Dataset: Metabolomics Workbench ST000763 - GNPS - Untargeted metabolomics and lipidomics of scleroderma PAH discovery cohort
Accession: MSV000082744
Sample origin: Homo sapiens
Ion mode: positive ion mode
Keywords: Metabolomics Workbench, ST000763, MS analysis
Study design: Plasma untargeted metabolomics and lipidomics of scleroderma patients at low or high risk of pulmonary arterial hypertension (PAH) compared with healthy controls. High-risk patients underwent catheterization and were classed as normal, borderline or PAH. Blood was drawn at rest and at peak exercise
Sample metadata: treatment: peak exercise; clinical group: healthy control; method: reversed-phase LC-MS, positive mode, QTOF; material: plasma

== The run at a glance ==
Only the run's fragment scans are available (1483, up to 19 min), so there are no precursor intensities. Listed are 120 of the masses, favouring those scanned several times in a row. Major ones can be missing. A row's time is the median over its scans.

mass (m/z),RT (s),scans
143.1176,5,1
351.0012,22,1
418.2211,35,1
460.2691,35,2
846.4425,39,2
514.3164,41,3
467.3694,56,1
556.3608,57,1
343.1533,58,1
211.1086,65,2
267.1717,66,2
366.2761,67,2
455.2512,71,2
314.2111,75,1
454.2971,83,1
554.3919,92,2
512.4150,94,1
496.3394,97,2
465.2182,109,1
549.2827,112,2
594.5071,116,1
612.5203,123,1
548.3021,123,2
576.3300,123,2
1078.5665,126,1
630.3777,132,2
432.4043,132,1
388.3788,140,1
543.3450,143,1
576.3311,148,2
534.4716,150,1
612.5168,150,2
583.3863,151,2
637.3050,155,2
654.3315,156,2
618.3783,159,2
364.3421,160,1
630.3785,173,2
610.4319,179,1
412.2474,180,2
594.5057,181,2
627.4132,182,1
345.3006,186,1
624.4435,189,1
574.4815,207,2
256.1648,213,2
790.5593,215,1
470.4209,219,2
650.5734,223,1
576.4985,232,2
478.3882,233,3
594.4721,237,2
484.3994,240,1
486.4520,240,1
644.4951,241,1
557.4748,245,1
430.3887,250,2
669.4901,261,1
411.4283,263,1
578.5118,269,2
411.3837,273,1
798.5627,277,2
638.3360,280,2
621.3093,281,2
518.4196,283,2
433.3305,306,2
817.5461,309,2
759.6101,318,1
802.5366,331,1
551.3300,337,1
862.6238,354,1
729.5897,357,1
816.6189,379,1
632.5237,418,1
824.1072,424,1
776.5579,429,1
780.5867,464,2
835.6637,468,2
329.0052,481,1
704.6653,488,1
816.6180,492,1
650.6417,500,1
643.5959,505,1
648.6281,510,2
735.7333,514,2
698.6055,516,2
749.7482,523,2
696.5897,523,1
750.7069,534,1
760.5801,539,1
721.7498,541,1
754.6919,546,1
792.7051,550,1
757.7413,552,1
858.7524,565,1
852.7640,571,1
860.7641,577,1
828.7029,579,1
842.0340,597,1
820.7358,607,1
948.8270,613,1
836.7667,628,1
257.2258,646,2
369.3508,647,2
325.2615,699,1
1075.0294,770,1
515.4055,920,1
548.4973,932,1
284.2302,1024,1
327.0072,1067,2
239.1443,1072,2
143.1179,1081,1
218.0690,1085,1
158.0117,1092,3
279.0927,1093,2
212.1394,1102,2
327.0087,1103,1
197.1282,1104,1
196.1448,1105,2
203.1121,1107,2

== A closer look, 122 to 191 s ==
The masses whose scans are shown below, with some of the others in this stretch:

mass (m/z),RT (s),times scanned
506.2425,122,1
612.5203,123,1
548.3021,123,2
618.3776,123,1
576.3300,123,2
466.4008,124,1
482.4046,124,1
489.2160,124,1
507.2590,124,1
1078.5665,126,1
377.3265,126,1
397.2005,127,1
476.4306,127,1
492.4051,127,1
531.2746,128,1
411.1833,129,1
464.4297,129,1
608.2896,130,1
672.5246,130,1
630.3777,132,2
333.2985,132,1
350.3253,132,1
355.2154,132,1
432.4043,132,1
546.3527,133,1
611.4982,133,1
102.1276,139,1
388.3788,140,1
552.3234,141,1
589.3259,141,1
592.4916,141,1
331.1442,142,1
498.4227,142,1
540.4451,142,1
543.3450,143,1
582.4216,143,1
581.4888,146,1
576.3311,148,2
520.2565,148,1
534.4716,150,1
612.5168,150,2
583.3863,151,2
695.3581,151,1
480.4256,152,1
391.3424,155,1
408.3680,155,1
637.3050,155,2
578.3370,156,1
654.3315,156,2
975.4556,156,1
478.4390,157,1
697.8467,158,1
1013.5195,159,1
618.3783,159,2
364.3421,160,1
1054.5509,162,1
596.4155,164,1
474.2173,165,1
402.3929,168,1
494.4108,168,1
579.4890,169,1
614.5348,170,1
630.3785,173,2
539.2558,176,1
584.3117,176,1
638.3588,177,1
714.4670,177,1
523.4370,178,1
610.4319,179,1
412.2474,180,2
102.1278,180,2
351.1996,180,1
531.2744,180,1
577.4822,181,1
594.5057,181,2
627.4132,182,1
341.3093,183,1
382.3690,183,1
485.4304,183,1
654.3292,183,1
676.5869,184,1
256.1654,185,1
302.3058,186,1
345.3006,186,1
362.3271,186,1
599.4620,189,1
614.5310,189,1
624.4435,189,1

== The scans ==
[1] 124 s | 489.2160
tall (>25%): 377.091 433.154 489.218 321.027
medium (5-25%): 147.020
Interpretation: Best ion formula, uncertain: C23H39O7P2+. Another ion of the same compound would help confirm this.
Annotated peaks: m/z 147.020 C5H8O3P+; m/z 377.091 C15H23O7P2+ loss of C8H16; m/z 433.154 C19H31O7P2+ loss of C4H8; m/z 489.218 C23H39O7P2+ (precursor)

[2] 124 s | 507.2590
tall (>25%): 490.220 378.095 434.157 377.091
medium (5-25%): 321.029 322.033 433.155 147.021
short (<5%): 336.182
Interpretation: Candidate ion formulas, none certain: C28H35N4O5+, score 0.09.

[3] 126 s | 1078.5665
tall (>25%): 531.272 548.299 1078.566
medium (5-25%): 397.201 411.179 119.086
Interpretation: Best ion formula, uncertain: C66H80NO12+. Another ion of the same compound would help confirm this. Much of the strong signal is not assigned to this ion.

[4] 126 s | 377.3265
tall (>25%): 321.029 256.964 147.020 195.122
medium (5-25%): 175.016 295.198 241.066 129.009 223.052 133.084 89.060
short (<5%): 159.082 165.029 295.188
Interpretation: Best ion formula, uncertain: C21H45O5+.

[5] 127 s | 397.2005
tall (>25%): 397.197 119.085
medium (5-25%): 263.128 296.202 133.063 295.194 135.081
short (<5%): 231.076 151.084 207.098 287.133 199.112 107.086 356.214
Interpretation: Low-mass fragments fit 135.081 C9H11O+, 119.085 C9H11+.

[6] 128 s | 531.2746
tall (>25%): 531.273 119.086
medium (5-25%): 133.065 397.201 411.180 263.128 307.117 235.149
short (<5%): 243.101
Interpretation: Best ion formula, uncertain: C33H39O6+. Another ion of the same compound would help confirm this.
Annotated peaks: m/z 119.086 C9H11+; m/z 133.065 C9H9O+; m/z 235.149 C18H19+; m/z 243.101 C15H15O3+; m/z 263.128 C15H19O4+; m/z 307.117 C16H19O6+; m/z 397.201 C24H29O5+ loss of C9H10O; m/z 411.180 C24H27O6+ loss of C9H12; m/z 531.273 C33H39O6+ (precursor)

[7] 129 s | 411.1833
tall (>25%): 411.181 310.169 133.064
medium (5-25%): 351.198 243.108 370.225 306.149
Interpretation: Candidate ion formulas, none certain: C22H27N4O2S+, score 0.20.

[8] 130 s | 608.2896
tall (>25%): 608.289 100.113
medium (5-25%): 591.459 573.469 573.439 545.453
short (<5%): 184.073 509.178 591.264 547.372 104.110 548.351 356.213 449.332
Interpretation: Mass differences fit NH3 to 591.264. Low-mass fragments fit 100.113 C6H14N+.

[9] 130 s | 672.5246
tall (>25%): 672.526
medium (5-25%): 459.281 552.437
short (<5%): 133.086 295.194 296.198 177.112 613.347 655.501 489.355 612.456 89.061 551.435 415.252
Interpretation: C34H74NO11+; most likely C34H70O11 as [M+NH4]+. No structure assigned.
Ranked candidates for C34H70O11 [M+NH4]+: 0.35 CCCCCCCCCCCCCCOCCOCCOCCOCCOCCOCCOCCOCCOCCOCCO; 0.05 CCCCCCCCCCCCC(C)OCCOCCOCCOCCOCCOCCOCCOCCOCCOCCO (in silico); 0.60 other
Annotated peaks: m/z 133.086 C6H13O3+; m/z 177.112 C8H17O4+; m/z 295.194 C20H25NO+•; m/z 296.198 C17H28O4+•; m/z 415.252 C18H39O10+; m/z 459.281 C20H43O11+; m/z 552.437 C33H60O6+•; m/z 655.501 C34H71O11+ loss of NH3; m/z 672.526 C34H74NO11+ (precursor)

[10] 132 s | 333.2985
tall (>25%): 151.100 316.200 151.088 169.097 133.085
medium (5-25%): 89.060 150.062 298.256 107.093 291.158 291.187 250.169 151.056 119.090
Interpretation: Composition C19H41O4+; not identified further. A better scan would help confirm this.

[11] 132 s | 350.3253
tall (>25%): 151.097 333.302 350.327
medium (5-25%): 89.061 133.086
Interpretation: [M+NH4]+ of C19H40O4; a weak lead is 2-[2-(2-tridecoxyethoxy)ethoxy]ethanol, CCCCCCCCCCCCCOCCOCCOCCO or something close to it. Likely class: Organooxygen compounds.
Annotated peaks: m/z 151.097 C6H15O4+ loss of C13H29N; m/z 333.302 C19H41O4+ loss of NH3; m/z 350.327 C19H44NO4+ (precursor)

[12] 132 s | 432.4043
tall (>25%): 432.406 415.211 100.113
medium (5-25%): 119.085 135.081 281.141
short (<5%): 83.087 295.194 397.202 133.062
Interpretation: Best ion formula, uncertain: C25H54NO4+.
Annotated peaks: m/z 100.113 C6H14N+; m/z 119.085 C9H11+; m/z 135.081 C9H11O+; m/z 432.406 C25H54NO4+ (precursor)

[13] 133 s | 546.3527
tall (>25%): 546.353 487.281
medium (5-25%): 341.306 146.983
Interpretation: Likely the lipid LPC 18:0 (C26H54NO7P, [M+Na]+).
Annotated peaks: m/z 146.983 C2H5NaO4P+; m/z 341.306 C21H41O3+; m/z 487.281 C23H45NaO7P+ loss of C3H9N; m/z 546.353 C26H54NNaO7P+ (precursor)

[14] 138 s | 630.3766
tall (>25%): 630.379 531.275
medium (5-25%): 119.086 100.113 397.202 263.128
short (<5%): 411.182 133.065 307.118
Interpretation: Low-mass fragments fit 119.086 C9H11+. Candidate ion formulas, none certain: C39H52NO6+, score 0.41.

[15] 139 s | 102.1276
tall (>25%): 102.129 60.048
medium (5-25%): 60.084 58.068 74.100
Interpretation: Best ion formula, uncertain: C6H16N+.

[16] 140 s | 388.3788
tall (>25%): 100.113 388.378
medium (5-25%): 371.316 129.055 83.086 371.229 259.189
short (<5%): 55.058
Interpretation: Low-mass fragments fit 129.055 C6H9O3+, 83.086 C6H11+.

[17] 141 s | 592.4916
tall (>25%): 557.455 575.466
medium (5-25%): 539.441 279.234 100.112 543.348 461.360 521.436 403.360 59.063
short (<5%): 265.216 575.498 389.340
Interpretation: C36H66NO5+; most likely C36H62O5 as [M+NH4]+. No structure assigned.
Annotated peaks: m/z 265.216 C17H29O2+; m/z 279.234 C18H31O2+; m/z 403.360 C27H47O2+ loss of C9H19NO3; m/z 521.436 C36H57O2+; m/z 557.455 C36H61O4+ loss of H2O + NH3; m/z 575.466 C36H63O5+ loss of NH3

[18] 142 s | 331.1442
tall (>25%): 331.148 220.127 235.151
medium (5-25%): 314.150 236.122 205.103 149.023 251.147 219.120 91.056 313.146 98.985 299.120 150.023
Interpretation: Candidate ion formulas, none certain: C18H20FN2O3+, score 0.24.

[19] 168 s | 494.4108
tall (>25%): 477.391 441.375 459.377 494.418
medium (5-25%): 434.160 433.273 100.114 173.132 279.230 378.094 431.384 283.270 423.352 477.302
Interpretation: Mass differences fit H2O + NH3 to 459.377. Low-mass fragments fit 173.132 C13H17+.

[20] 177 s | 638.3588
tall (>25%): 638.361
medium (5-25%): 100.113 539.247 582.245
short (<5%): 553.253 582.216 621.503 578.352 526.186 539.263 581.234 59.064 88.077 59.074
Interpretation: Low-mass fragments fit 100.113 C6H14N+, 88.077 C4H10NO+.

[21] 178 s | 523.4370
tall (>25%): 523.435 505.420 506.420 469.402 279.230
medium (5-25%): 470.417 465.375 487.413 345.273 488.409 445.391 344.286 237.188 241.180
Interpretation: Mass differences fit C6H6 to 445.391.

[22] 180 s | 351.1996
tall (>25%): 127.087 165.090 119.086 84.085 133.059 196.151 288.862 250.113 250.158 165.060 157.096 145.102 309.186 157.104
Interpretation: Low-mass fragments fit 145.102 C11H13+, 127.087 C6H11N2O+, 119.086 C9H11+.

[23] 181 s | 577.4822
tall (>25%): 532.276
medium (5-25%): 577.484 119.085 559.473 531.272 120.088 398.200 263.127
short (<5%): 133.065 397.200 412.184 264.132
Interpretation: Best ion formula, uncertain: C36H65O5+. A better scan would help confirm this.

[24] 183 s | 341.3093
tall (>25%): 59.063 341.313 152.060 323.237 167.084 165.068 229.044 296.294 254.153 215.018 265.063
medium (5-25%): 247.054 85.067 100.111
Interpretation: No annotation.

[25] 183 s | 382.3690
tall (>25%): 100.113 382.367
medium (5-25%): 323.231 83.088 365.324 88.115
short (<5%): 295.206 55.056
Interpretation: Best ion formula, uncertain: C24H48NO2+. A better scan would help confirm this.

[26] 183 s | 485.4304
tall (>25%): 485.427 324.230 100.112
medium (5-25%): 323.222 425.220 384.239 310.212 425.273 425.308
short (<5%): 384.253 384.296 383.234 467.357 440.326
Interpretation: Low-mass fragments fit 100.112 C6H14N+.

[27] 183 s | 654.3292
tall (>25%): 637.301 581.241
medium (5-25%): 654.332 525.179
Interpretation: Best ion formula, uncertain: C33H54NO8P2+. A better scan would help confirm this.

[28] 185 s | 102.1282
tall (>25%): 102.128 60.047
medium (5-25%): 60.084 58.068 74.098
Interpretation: Best ion formula, uncertain: C6H16N+.

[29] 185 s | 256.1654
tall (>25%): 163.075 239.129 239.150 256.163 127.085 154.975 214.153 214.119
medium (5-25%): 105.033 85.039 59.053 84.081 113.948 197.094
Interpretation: Mass differences fit C3H6 to 214.119. Low-mass fragments fit 85.039 C3H5N2O+, 84.081 C5H10N+. Possible markers: 84.081 (lysine or pipecolate immonium).

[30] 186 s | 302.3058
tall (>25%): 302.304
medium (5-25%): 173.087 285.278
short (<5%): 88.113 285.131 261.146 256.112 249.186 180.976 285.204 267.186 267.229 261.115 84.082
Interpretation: Low-mass fragments fit 88.113 C5H14N+.

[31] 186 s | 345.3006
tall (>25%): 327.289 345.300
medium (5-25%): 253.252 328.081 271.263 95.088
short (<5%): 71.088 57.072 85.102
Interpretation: A weak lead: MG 17:0, C20H40O4, [M+H]+.
Annotated peaks: m/z 85.102 C6H13+; m/z 253.252 C17H33O+ loss of C3H8O3; m/z 271.263 C17H35O2+ loss of C3H6O2; m/z 327.289 C20H39O3+ loss of H2O; m/z 345.300 C20H41O4+ (precursor)

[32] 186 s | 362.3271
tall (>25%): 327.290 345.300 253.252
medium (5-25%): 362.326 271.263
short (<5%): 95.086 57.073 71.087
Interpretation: Appears at about the same time as scan 31, and together they fit one molecule, C20H40O4, as [M+H]+ there and [M+NH4]+ here. Likely the lipid MG 17:0 (C20H40O4, [M+NH4]+).
Annotated peaks: m/z 95.086 C7H11+; m/z 253.252 C17H33O+; m/z 271.263 C17H35O2+ loss of C3H9NO2; m/z 327.290 C20H39O3+ loss of H2O + NH3; m/z 345.300 C20H41O4+ loss of NH3; m/z 362.326 C20H44NO4+ (precursor)

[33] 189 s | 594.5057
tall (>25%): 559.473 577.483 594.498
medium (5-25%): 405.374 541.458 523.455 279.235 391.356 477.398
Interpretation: C36H68NO5+; most likely C36H64O5 as [M+NH4]+. No structure assigned.
Annotated peaks: m/z 391.356 C26H47O2+; m/z 405.374 C27H49O2+ loss of C9H19NO3; m/z 559.473 C36H63O4+ loss of H2O + NH3; m/z 577.483 C36H65O5+ loss of NH3

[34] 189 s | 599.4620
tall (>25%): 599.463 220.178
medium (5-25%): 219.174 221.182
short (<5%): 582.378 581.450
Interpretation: Best ion formula, uncertain: C36H64NaO5+. Another ion of the same compound would help confirm this.

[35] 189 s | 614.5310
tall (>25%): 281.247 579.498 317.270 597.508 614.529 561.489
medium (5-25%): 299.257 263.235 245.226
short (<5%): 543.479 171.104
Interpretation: C36H72NO6+; most likely C36H68O6 as [M+NH4]+. No structure assigned.
Annotated peaks: m/z 245.226 C18H29+; m/z 281.247 C18H33O2+; m/z 299.257 C18H35O3+; m/z 317.270 C18H37O4+; m/z 543.479 C36H63O3+; m/z 561.489 C36H65O4+ loss of 2 H2O + NH3; m/z 579.498 C36H67O5+ loss of H2O + NH3; m/z 597.508 C36H69O6+ loss of NH3

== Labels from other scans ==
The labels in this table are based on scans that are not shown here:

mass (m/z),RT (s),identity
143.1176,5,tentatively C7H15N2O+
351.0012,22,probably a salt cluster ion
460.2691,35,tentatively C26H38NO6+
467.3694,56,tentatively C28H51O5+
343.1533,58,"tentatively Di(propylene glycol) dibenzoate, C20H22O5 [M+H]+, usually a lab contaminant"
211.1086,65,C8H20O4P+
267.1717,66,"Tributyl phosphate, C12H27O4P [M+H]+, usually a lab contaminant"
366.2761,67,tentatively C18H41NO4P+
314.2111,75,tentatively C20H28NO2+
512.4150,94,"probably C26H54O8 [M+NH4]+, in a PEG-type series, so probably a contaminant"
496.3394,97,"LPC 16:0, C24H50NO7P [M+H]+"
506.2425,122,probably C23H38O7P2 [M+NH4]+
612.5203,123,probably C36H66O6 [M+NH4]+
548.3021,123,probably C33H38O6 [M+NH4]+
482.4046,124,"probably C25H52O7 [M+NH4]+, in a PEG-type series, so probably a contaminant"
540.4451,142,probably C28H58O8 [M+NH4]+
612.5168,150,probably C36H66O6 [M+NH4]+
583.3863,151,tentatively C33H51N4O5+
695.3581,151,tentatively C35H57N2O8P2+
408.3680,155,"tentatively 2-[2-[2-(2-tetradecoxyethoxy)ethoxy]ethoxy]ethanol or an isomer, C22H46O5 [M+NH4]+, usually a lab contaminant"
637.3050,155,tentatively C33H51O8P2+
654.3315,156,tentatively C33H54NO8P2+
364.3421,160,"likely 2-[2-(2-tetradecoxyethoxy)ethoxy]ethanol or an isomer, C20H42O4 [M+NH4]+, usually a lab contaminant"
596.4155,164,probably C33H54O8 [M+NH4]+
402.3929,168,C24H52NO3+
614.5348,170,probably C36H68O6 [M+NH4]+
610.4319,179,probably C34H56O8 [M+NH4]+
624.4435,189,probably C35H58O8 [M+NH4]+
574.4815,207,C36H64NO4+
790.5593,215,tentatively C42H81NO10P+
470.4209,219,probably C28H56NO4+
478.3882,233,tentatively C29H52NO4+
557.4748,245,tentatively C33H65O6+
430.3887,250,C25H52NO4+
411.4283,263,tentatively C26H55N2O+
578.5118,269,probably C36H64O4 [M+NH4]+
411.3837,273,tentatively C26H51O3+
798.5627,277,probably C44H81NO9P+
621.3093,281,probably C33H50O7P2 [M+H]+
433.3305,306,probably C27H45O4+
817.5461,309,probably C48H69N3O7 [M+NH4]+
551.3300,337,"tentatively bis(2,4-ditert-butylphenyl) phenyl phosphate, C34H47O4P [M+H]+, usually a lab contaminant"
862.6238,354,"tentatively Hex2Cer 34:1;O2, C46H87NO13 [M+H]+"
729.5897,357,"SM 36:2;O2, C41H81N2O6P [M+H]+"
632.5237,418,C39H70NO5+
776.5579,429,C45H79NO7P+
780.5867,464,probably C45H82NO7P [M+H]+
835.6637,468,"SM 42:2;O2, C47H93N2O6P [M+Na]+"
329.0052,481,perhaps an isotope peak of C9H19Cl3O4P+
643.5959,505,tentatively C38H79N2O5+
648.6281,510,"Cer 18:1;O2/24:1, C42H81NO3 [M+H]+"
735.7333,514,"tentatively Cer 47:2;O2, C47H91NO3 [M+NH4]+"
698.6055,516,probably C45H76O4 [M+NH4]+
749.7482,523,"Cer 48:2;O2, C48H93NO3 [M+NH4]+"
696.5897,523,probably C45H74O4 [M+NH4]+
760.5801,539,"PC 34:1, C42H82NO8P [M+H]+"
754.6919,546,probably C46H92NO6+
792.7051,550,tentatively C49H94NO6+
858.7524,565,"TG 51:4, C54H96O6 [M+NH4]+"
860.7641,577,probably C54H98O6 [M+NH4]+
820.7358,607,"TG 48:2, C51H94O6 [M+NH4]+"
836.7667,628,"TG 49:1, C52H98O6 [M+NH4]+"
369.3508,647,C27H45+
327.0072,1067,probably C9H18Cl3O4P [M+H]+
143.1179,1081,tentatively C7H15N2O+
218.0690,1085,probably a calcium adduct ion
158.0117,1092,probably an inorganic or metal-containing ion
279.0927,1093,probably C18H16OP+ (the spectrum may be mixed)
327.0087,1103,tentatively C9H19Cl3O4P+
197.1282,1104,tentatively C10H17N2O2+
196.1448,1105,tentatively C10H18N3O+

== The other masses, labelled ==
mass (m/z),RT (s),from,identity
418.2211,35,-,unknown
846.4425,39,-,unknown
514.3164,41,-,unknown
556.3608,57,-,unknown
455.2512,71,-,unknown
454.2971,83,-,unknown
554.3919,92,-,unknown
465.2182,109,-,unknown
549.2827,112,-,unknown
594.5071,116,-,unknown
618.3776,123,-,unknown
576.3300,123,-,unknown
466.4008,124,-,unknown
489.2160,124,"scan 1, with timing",probably [M+H]+ of the molecule that gives 506.2425 (C23H38O7P2)
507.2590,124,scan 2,unknown
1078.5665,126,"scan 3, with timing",probably [2M+NH4]+ of the molecule that gives 548.3021 (C33H38O6)
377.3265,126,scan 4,tentatively C21H45O5+
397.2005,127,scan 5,unknown
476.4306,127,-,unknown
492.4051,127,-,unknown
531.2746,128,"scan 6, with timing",probably [M+H]+ of the molecule that gives 548.3021 (C33H38O6)
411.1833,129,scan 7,unknown
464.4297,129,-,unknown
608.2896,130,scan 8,unknown
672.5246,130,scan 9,probably C34H70O11 [M+NH4]+
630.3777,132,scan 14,unknown
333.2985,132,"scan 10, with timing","probably [M+H]+ of the molecule that gives 350.3253 (tentatively 2-[2-(2-tridecoxyethoxy)ethoxy]ethanol or an isomer), usually a lab contaminant"
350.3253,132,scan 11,"tentatively 2-[2-(2-tridecoxyethoxy)ethoxy]ethanol or an isomer, C19H40O4 [M+NH4]+, usually a lab contaminant"
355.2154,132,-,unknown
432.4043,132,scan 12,tentatively C25H54NO4+
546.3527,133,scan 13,"likely LPC 18:0, C26H54NO7P [M+Na]+"
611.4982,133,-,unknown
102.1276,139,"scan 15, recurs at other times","tentatively C6H16N+ (perhaps background, or a peak's tail)"
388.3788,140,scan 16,unknown
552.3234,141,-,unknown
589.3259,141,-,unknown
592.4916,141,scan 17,probably C36H62O5 [M+NH4]+
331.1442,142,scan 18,unknown
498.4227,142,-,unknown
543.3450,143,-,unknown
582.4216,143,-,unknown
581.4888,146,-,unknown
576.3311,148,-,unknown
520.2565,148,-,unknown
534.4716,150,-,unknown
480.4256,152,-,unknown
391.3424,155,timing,"probably [M+H]+ of the molecule that gives 408.3680 (C22H46O5), usually a lab contaminant"
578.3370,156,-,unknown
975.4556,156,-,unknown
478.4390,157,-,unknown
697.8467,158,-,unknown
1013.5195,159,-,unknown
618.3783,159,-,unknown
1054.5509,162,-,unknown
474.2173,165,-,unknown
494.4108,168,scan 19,unknown
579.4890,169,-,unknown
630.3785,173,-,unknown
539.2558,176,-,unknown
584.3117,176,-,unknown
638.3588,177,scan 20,unknown
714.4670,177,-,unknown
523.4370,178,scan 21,unknown
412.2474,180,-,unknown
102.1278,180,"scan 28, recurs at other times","tentatively C6H16N+ (perhaps background, or a peak's tail)"
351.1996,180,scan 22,unknown
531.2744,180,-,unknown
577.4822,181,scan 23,tentatively C36H65O5+
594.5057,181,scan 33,probably C36H64O5 [M+NH4]+
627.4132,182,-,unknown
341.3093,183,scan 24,unknown
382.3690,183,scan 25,tentatively C24H48NO2+
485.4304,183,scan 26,unknown
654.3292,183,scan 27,tentatively C33H54NO8P2+
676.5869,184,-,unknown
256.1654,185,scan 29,unknown
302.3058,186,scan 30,unknown
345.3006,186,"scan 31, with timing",probably [M+H]+ of the molecule that gives 362.3271 (likely MG 17:0)
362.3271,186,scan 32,"likely MG 17:0, C20H40O4 [M+NH4]+"
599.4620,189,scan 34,tentatively C36H64NaO5+
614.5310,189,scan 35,probably C36H68O6 [M+NH4]+
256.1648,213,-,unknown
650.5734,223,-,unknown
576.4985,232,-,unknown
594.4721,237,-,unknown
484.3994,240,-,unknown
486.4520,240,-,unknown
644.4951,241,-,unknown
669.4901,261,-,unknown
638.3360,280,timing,probably [M+NH4]+ of the molecule that gives 621.3093 (C33H50O7P2)
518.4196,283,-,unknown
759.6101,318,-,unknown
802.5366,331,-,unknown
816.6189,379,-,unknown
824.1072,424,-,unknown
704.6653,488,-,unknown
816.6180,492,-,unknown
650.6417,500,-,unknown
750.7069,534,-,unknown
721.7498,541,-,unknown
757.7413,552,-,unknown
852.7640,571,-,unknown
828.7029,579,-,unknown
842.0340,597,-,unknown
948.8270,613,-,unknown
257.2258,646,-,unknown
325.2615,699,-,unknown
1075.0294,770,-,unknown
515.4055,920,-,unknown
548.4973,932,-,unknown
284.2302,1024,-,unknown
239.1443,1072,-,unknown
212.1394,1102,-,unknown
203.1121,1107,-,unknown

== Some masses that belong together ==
- At 122 s, 2 masses probably come from one molecule, C23H38O7P2: 506.2425 [M+NH4]+ and 489.2160 [M+H]+.
- At 123 s, 3 masses probably come from one molecule, C33H38O6: 548.3021 [M+NH4]+, 531.2746 [M+H]+ and 1078.5665 [2M+NH4]+.
- At 132 s, 2 masses probably come from one molecule, tentatively 2-[2-(2-tridecoxyethoxy)ethoxy]ethanol or an isomer (C19H40O4), usually a lab contaminant: 350.3253 [M+NH4]+ and 333.2985 [M+H]+.
- At 155 s, 2 masses probably come from one molecule, tentatively 2-[2-[2-(2-tetradecoxyethoxy)ethoxy]ethoxy]ethanol or an isomer (C22H46O5), usually a lab contaminant: 408.3680 [M+NH4]+ and 391.3424 [M+H]+.
- At 186 s, 2 masses probably come from one molecule, likely MG 17:0 (C20H40O4): 362.3271 [M+NH4]+ and 345.3006 [M+H]+.
- At 281 s, 2 masses probably come from one molecule, C33H50O7P2: 621.3093 [M+H]+ and 638.3360 [M+NH4]+.